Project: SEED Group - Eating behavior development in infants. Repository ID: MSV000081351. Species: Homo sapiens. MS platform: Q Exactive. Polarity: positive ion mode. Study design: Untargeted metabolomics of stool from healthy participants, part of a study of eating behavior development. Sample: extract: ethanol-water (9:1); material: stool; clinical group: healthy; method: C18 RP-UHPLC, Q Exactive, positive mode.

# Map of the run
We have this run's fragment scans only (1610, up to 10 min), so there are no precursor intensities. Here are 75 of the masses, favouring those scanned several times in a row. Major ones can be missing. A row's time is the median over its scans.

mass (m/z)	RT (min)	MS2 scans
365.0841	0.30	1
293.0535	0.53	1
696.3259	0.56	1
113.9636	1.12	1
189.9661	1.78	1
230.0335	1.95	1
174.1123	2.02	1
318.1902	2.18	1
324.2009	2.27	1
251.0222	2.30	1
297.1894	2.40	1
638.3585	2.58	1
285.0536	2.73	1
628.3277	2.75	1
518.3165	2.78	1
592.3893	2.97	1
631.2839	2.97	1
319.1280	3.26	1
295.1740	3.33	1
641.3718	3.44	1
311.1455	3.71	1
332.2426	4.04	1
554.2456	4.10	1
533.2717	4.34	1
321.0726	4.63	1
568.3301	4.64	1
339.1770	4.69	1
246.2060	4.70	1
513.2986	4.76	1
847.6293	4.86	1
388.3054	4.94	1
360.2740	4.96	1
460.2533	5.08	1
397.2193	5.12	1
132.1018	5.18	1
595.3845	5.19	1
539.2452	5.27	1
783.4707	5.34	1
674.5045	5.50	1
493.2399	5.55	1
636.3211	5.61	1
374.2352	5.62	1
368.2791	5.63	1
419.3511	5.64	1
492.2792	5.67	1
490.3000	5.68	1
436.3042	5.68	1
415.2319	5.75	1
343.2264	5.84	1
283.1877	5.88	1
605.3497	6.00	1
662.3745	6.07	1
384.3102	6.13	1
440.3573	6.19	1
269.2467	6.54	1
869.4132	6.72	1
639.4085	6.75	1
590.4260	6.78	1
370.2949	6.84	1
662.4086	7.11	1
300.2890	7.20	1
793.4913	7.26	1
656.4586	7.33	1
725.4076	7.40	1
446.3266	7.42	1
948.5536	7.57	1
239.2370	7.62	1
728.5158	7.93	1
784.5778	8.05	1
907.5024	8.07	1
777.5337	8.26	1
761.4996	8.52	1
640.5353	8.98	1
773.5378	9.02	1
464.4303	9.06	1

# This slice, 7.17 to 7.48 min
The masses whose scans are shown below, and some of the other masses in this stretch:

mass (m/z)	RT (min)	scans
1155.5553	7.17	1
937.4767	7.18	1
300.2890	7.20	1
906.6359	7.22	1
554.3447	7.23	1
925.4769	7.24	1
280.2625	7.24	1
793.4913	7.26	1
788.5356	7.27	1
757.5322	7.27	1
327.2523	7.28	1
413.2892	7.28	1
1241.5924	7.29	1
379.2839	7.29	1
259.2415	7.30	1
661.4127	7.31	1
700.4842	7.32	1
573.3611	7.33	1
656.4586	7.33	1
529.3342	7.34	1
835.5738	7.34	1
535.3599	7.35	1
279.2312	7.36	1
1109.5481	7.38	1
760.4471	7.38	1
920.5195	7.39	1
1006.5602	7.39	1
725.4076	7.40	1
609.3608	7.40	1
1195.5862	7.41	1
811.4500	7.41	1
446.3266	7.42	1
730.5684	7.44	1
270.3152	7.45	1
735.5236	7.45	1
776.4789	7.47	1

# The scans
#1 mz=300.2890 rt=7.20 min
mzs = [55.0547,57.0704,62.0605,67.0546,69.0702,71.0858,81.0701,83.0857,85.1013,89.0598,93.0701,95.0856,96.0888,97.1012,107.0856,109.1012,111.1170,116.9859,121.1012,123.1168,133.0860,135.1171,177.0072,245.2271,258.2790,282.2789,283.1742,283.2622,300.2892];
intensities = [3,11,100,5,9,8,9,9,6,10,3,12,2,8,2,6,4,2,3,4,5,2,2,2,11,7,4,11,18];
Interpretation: Fragments are those of a N-acylethanolamine. Mass fits NAE 16:0, C18H37NO2, as [M+H]+.
Assigned peaks: 57.0704 C4H9+; 62.0605 C2H8NO+; 67.0546 C5H7+; 69.0702 C5H9+; 71.0858 C5H11+; 81.0701 C6H9+; 83.0857 C6H11+; 85.1013 C6H13+; 95.0856 C7H11+; 97.1012 C7H13+; 109.1012 C8H13+; 258.2790 C16H36NO+ (loss of C2H2O); 282.2789 C18H36NO+ (loss of H2O); 283.2622 C18H35O2+ (loss of NH3); 300.2892 C18H38NO2+ precursor

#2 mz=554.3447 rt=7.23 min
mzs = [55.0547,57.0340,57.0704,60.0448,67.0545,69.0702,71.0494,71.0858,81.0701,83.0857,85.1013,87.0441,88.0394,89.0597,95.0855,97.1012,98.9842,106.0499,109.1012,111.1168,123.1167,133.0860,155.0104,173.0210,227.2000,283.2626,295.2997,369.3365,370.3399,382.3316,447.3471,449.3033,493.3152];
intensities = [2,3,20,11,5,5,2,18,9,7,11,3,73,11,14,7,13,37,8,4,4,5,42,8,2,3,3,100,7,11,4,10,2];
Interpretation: Lipid LPS 20:0 (C26H52NO9P, [M+H]+); chains and positions are not fixed.
Assigned peaks: 57.0704 C4H9+; 60.0448 C2H6NO+; 67.0545 C5H7+; 69.0702 C5H9+; 71.0858 C5H11+; 81.0701 C6H9+; 83.0857 C6H11+; 85.1013 C6H13+; 88.0394 C3H6NO2+; 89.0597 C4H9O2+; 95.0855 C7H11+; 97.1012 C7H13+; 98.9842 H4O4P+; 106.0499 C3H8NO3+; 109.1012 C8H13+; 123.1167 C9H15+; 155.0104 C3H8O5P+; 173.0210 C3H10O6P+; 369.3365 C23H45O3+; 382.3316 C23H44NO3+; 449.3033 C23H46O6P+

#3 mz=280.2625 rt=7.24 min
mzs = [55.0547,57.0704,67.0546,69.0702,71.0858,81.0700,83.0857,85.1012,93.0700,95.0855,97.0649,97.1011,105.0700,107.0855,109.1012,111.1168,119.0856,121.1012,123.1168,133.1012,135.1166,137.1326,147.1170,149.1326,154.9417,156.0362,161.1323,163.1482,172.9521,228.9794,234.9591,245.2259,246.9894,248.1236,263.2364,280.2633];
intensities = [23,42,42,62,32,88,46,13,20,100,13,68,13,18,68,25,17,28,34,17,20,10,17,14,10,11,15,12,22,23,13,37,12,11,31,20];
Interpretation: The ion is C18H34NO+.
Assigned peaks: 55.0547 C4H7+; 57.0704 C4H9+; 67.0546 C5H7+; 69.0702 C5H9+; 71.0858 C5H11+; 81.0700 C6H9+; 83.0857 C6H11+; 85.1012 C6H13+; 93.0700 C7H9+; 95.0855 C7H11+; 97.0649 C6H9O+; 97.1011 C7H13+; 105.0700 C8H9+; 107.0855 C8H11+; 109.1012 C8H13+; 111.1168 C8H15+; 119.0856 C9H11+; 123.1168 C9H15+; 135.1166 C10H15+; 137.1326 C10H17+; 147.1170 C11H15+; 149.1326 C11H17+; 163.1482 C12H19+; 245.2259 C18H29+ (loss of H2O + NH3); 263.2364 C18H31O+ (loss of NH3); 280.2633 C18H34NO+ precursor

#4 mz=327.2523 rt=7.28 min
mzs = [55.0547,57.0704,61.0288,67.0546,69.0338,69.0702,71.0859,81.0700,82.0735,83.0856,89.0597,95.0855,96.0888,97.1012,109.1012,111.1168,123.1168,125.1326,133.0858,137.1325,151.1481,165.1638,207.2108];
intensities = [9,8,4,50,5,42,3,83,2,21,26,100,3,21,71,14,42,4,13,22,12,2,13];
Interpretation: Ion C19H35O4+, likely [M+H]+ of C19H34O4; structure open.
Assigned peaks: 55.0547 C4H7+; 57.0704 C4H9+; 61.0288 C2H5O2+; 67.0546 C5H7+; 69.0338 C4H5O+; 69.0702 C5H9+; 81.0700 C6H9+; 83.0856 C6H11+; 95.0855 C7H11+; 97.1012 C7H13+; 109.1012 C8H13+; 111.1168 C8H15+; 123.1168 C9H15+; 125.1326 C9H17+; 137.1325 C10H17+; 151.1481 C11H19+; 207.2108 C15H27+

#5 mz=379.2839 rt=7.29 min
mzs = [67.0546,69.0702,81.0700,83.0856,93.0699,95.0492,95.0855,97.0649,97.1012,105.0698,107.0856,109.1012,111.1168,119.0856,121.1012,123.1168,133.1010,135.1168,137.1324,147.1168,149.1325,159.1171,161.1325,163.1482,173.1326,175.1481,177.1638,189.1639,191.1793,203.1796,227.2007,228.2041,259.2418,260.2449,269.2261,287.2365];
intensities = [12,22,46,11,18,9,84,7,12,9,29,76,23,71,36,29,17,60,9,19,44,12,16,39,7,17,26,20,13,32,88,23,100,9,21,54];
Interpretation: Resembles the [M+H]+ spectrum of MG 18:3 (m/z 353.2686); the precursor differs by +C2H2. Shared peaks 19, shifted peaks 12. Formula C23H38O4, [M+H]+. The formula is firmer than the structure.
Assigned peaks: 67.0546 C5H7+; 69.0702 C5H9+; 81.0700 C6H9+; 83.0856 C6H11+; 93.0699 C7H9+; 95.0855 C7H11+; 97.0649 C6H9O+; 97.1012 C7H13+; 105.0698 C8H9+; 107.0856 C8H11+; 109.1012 C8H13+; 119.0856 C9H11+; 123.1168 C9H15+; 135.1168 C10H15+; 137.1324 C10H17+; 147.1168 C11H15+; 149.1325 C11H17+; 159.1171 C12H15+; 161.1325 C12H17+; 163.1482 C12H19+; 173.1326 C13H17+; 175.1481 C13H19+; 177.1638 C13H21+; 189.1639 C14H21+; 191.1793 C14H23+; 203.1796 C15H23+; 259.2418 C19H31+; 269.2261 C20H29+; 287.2365 C20H31O+ (loss of C3H8O3)

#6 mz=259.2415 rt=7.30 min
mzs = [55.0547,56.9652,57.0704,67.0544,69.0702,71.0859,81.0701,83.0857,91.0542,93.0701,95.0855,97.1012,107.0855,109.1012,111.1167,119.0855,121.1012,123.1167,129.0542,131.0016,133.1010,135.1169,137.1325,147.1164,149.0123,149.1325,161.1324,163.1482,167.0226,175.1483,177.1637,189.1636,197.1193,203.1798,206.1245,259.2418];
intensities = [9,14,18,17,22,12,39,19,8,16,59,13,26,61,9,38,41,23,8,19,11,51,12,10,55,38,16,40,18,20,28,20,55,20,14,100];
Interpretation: The ion is C19H31+.
Assigned peaks: 55.0547 C4H7+; 57.0704 C4H9+; 67.0544 C5H7+; 69.0702 C5H9+; 71.0859 C5H11+; 81.0701 C6H9+; 83.0857 C6H11+; 91.0542 C7H7+; 93.0701 C7H9+; 95.0855 C7H11+; 97.1012 C7H13+; 107.0855 C8H11+; 109.1012 C8H13+; 111.1167 C8H15+; 119.0855 C9H11+; 123.1167 C9H15+; 135.1169 C10H15+; 137.1325 C10H17+; 147.1164 C11H15+; 149.1325 C11H17+; 161.1324 C12H17+ (loss of C7H14); 163.1482 C12H19+ (loss of C7H12); 175.1483 C13H19+ (loss of C6H12); 177.1637 C13H21+ (loss of C6H10); 189.1636 C14H21+ (loss of C5H10); 203.1798 C15H23+ (loss of C4H8); 259.2418 C19H31+ precursor

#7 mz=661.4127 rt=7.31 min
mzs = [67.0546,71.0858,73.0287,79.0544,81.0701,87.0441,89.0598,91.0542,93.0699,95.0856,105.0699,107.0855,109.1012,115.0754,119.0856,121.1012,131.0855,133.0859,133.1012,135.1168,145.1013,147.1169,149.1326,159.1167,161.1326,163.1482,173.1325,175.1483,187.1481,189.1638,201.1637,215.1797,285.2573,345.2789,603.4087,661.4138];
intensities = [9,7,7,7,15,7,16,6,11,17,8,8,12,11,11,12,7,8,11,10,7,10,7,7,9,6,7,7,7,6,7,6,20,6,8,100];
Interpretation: Ion C32H62NaO12+, likely [M+Na]+ of C32H62O12; structure open. Another ion of the same compound would help confirm this.
Assigned peaks: 67.0546 C5H7+; 71.0858 C5H11+; 73.0287 C3H5O2+; 79.0544 C6H7+; 81.0701 C6H9+; 87.0441 C4H7O2+; 89.0598 C4H9O2+; 91.0542 C7H7+; 93.0699 C7H9+; 95.0856 C7H11+; 105.0699 C8H9+; 107.0855 C8H11+; 109.1012 C8H13+; 115.0754 C6H11O2+; 119.0856 C9H11+; 131.0855 C10H11+; 135.1168 C10H15+; 145.1013 C11H13+; 147.1169 C11H15+; 149.1326 C11H17+; 159.1167 C12H15+; 161.1326 C12H17+; 163.1482 C12H19+; 173.1325 C13H17+; 175.1483 C13H19+; 187.1481 C14H19+; 189.1638 C14H21+; 201.1637 C15H21+; 215.1797 C16H23+; 285.2573 C21H33+; 345.2789 C23H37O2+; 661.4138 C32H62NaO12+ precursor

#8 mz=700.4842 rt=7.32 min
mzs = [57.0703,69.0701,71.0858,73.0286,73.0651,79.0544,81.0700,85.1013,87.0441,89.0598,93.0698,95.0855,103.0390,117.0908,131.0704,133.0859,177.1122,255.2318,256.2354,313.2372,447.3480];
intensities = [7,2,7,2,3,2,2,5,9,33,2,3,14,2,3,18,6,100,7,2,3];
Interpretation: Ion C34H70NO13+, likely [M+NH4]+ of C34H66O13; structure open.
Possible structures for C34H66O13 [M+NH4]+ (probability): CCCCCCCCCCCCCC(=O)OCCOCCOCCOCCOCCOCCOCCOCCOCCOCC(=O)O (in silico), p=15%; something else, p=85%
Assigned peaks: 57.0703 C4H9+; 71.0858 C5H11+; 85.1013 C6H13+; 87.0441 C4H7O2+; 89.0598 C4H9O2+; 103.0390 C4H7O3+; 177.1122 C8H17O4+; 255.2318 C16H31O2+

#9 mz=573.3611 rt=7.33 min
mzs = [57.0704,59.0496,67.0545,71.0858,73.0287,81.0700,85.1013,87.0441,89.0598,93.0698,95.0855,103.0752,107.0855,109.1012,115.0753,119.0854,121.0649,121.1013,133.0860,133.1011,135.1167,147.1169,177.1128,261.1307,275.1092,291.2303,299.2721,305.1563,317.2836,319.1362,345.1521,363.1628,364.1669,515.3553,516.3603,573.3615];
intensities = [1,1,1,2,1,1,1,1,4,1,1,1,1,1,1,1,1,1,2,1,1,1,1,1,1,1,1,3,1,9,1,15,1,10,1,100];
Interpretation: Ion C28H54NaO10+, likely [M+Na]+ of C28H54O10; structure open.
Possible structures for C28H54O10 [M+Na]+ (probability): CCCCCCCCCCCCCC(=O)OCCOCCOCCOCCOCCOCCOCC(=O)O (in silico), p=11%; something else, p=89%
Assigned peaks: 57.0704 C4H9+; 59.0496 C3H7O+; 67.0545 C5H7+; 71.0858 C5H11+; 73.0287 C3H5O2+; 81.0700 C6H9+; 85.1013 C6H13+; 87.0441 C4H7O2+; 89.0598 C4H9O2+; 93.0698 C7H9+; 95.0855 C7H11+; 107.0855 C8H11+; 109.1012 C8H13+; 115.0753 C6H11O2+; 135.1167 C10H15+; 177.1128 C8H17O4+; 261.1307 C10H22NaO6+; 275.1092 C10H20NaO7+; 305.1563 C12H26NaO7+; 319.1362 C12H24NaO8+; 345.1521 C14H26NaO8+; 363.1628 C14H28NaO9+; 573.3615 C28H54NaO10+ precursor

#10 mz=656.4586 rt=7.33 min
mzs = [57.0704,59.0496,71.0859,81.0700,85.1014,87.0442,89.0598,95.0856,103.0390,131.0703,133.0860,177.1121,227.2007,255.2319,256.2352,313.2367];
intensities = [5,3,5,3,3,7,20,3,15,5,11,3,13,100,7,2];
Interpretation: Comes out with scan 7, and together they fit one molecule, C32H62O12, as [M+Na]+ there and [M+NH4]+ here. That would make the ion C32H66NO12+.
Possible structures for C32H62O12 [M+NH4]+ (probability): CCCCCCCCCCCCCC(=O)OCCOCCOCCOCCOCCOCCOCCOCCOCC(=O)O (in silico), p=22%; something else, p=78%
Assigned peaks: 57.0704 C4H9+; 71.0859 C5H11+; 87.0442 C4H7O2+; 89.0598 C4H9O2+; 103.0390 C4H7O3+; 131.0703 C6H11O3+; 227.2007 C14H27O2+; 255.2319 C16H31O2+

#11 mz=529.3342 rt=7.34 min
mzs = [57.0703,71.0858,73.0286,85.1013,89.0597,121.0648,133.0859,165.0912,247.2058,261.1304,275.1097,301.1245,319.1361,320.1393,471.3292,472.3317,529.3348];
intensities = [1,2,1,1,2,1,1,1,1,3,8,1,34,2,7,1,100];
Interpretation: Ion C26H50NaO9+, likely [M+Na]+ of C26H50O9; structure open.
Possible structures for C26H50O9 [M+Na]+ (probability): CCCCCCCCCCCCCC(=O)OCCOCCOCCOCCOCCOCC(=O)O (in silico), p=22%; something else, p=78%
Assigned peaks: 71.0858 C5H11+; 89.0597 C4H9O2+; 261.1304 C10H22NaO6+; 275.1097 C10H20NaO7+; 319.1361 C12H24NaO8+; 529.3348 C26H50NaO9+ precursor

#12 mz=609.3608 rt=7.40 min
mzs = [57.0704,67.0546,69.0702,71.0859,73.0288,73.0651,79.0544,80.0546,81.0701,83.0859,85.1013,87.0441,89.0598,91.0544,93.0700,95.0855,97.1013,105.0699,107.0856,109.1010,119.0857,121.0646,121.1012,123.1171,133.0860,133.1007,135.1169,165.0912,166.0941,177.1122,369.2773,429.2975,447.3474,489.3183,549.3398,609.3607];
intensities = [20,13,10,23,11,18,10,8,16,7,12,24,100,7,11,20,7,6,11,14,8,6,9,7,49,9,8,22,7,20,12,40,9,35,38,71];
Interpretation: Losses from the precursor: C2H4O2 to 549.3398, C6H12O6 to 429.2975. Fragments with one fitting formula: 135.1169 C10H15+, 123.1171 C9H15+, 119.0857 C9H11+, 109.1010 C8H13+, 107.0856 C8H11+, 105.0699 C8H9+, 97.1013 C7H13+, 95.0855 C7H11+, 93.0700 C7H9+, 91.0544 C7H7+, 89.0598 C4H9O2+, 87.0441 C4H7O2+, 85.1013 C6H13+, 83.0859 C6H11+, 81.0701 C6H9+, 79.0544 C6H7+, 73.0651 C4H9O+, 73.0288 C3H5O2+, 71.0859 C5H11+, 69.0702 C5H9+, 67.0546 C5H7+, 57.0704 C4H9+. Possible markers: 89.0598 (polyethylene glycol unit). Candidate ion formulas, none certain: C33H53O10+ 0.29.

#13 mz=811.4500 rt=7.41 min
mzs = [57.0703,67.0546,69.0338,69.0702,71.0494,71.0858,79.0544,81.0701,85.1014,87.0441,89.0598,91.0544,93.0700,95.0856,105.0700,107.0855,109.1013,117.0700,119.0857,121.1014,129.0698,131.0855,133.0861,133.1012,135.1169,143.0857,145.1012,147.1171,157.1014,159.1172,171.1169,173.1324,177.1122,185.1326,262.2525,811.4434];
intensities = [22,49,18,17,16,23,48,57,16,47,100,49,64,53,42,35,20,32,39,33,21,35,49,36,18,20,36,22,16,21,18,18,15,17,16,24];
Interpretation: Level 4: C42H66O15 | [M+H]+.
Assigned peaks: 57.0703 C4H9+; 67.0546 C5H7+; 69.0338 C4H5O+; 69.0702 C5H9+; 71.0494 C4H7O+; 71.0858 C5H11+; 79.0544 C6H7+; 81.0701 C6H9+; 85.1014 C6H13+; 87.0441 C4H7O2+; 89.0598 C4H9O2+; 91.0544 C7H7+; 93.0700 C7H9+; 95.0856 C7H11+; 105.0700 C8H9+; 107.0855 C8H11+; 109.1013 C8H13+; 117.0700 C9H9+; 119.0857 C9H11+; 129.0698 C10H9+; 131.0855 C10H11+; 135.1169 C10H15+; 143.0857 C11H11+; 145.1012 C11H13+; 147.1171 C11H15+; 157.1014 C12H13+; 159.1172 C12H15+; 171.1169 C13H15+; 173.1324 C13H17+; 177.1122 C8H17O4+; 185.1326 C14H17+; 811.4434 C42H67O15+ precursor

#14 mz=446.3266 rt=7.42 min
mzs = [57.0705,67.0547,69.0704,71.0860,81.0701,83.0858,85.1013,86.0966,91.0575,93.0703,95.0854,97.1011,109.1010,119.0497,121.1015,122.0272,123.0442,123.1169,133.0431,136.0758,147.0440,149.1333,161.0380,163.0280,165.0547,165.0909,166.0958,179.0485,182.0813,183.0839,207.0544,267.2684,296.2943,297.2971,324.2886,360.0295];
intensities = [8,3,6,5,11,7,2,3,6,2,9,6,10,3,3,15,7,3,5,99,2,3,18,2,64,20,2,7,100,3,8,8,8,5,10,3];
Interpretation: The ion is C27H44NO4+.
Assigned peaks: 57.0705 C4H9+; 69.0704 C5H9+; 71.0860 C5H11+; 81.0701 C6H9+; 83.0858 C6H11+; 95.0854 C7H11+; 97.1011 C7H13+; 109.1010 C8H13+; 123.0442 C7H7O2+; 136.0758 C8H10NO+; 165.0547 C9H9O3+; 165.0909 C10H13O2+; 179.0485 C13H7O+; 182.0813 C9H12NO3+; 267.2684 C18H35O+; 296.2943 C19H38NO+; 324.2886 C20H38NO2+

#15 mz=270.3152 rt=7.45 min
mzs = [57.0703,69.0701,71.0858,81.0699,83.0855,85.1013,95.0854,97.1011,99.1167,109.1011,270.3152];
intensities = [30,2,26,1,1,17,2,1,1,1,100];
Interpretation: The ion is C18H40N+.
Assigned peaks: 57.0703 C4H9+; 69.0701 C5H9+; 71.0858 C5H11+; 85.1013 C6H13+; 270.3152 C18H40N+ precursor

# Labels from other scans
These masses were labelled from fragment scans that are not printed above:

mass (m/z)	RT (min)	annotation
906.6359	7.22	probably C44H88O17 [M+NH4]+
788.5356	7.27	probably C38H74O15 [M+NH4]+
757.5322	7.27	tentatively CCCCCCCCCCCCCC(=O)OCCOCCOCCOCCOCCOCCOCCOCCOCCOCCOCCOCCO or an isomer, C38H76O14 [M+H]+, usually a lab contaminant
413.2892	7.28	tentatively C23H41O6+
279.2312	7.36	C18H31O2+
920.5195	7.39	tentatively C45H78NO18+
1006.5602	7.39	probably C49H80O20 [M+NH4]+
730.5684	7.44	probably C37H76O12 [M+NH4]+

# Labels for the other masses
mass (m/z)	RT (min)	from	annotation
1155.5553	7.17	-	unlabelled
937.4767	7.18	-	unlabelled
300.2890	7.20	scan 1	NAE 16:0, C18H37NO2 [M+H]+
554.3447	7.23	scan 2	LPS 20:0, C26H52NO9P [M+H]+
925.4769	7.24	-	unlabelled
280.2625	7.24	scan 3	C18H34NO+
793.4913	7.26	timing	probably [M+Na]+ of the molecule that gives 788.5356 (C38H74O15)
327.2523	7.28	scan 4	probably C19H34O4 [M+H]+
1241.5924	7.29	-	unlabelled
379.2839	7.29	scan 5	probably C23H38O4 [M+H]+
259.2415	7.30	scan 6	C19H31+
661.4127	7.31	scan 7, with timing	probably [M+Na]+ of the molecule that gives 656.4586 (C32H62O12)
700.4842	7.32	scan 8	probably C34H66O13 [M+NH4]+
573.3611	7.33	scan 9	probably C28H54O10 [M+Na]+
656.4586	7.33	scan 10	probably C32H62O12 [M+NH4]+
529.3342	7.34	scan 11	probably C26H50O9 [M+Na]+
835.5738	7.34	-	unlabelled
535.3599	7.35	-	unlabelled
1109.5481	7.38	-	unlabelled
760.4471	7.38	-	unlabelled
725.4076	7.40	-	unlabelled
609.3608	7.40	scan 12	unlabelled
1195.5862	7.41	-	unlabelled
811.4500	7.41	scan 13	probably C42H66O15 [M+H]+
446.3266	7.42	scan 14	C27H44NO4+
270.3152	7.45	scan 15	C18H40N+
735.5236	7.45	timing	probably [M+Na]+ of the molecule that gives 730.5684 (C37H76O12)
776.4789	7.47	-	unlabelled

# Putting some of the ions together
- At 7.27 min, 2 masses probably come from one molecule, C38H74O15: 788.5356 [M+NH4]+ and 793.4913 [M+Na]+.
- At 7.33 min, 2 masses probably come from one molecule, C32H62O12: 656.4586 [M+NH4]+ and 661.4127 [M+Na]+.
- At 7.44 min, 2 masses probably come from one molecule, C37H76O12: 730.5684 [M+NH4]+ and 735.5236 [M+Na]+.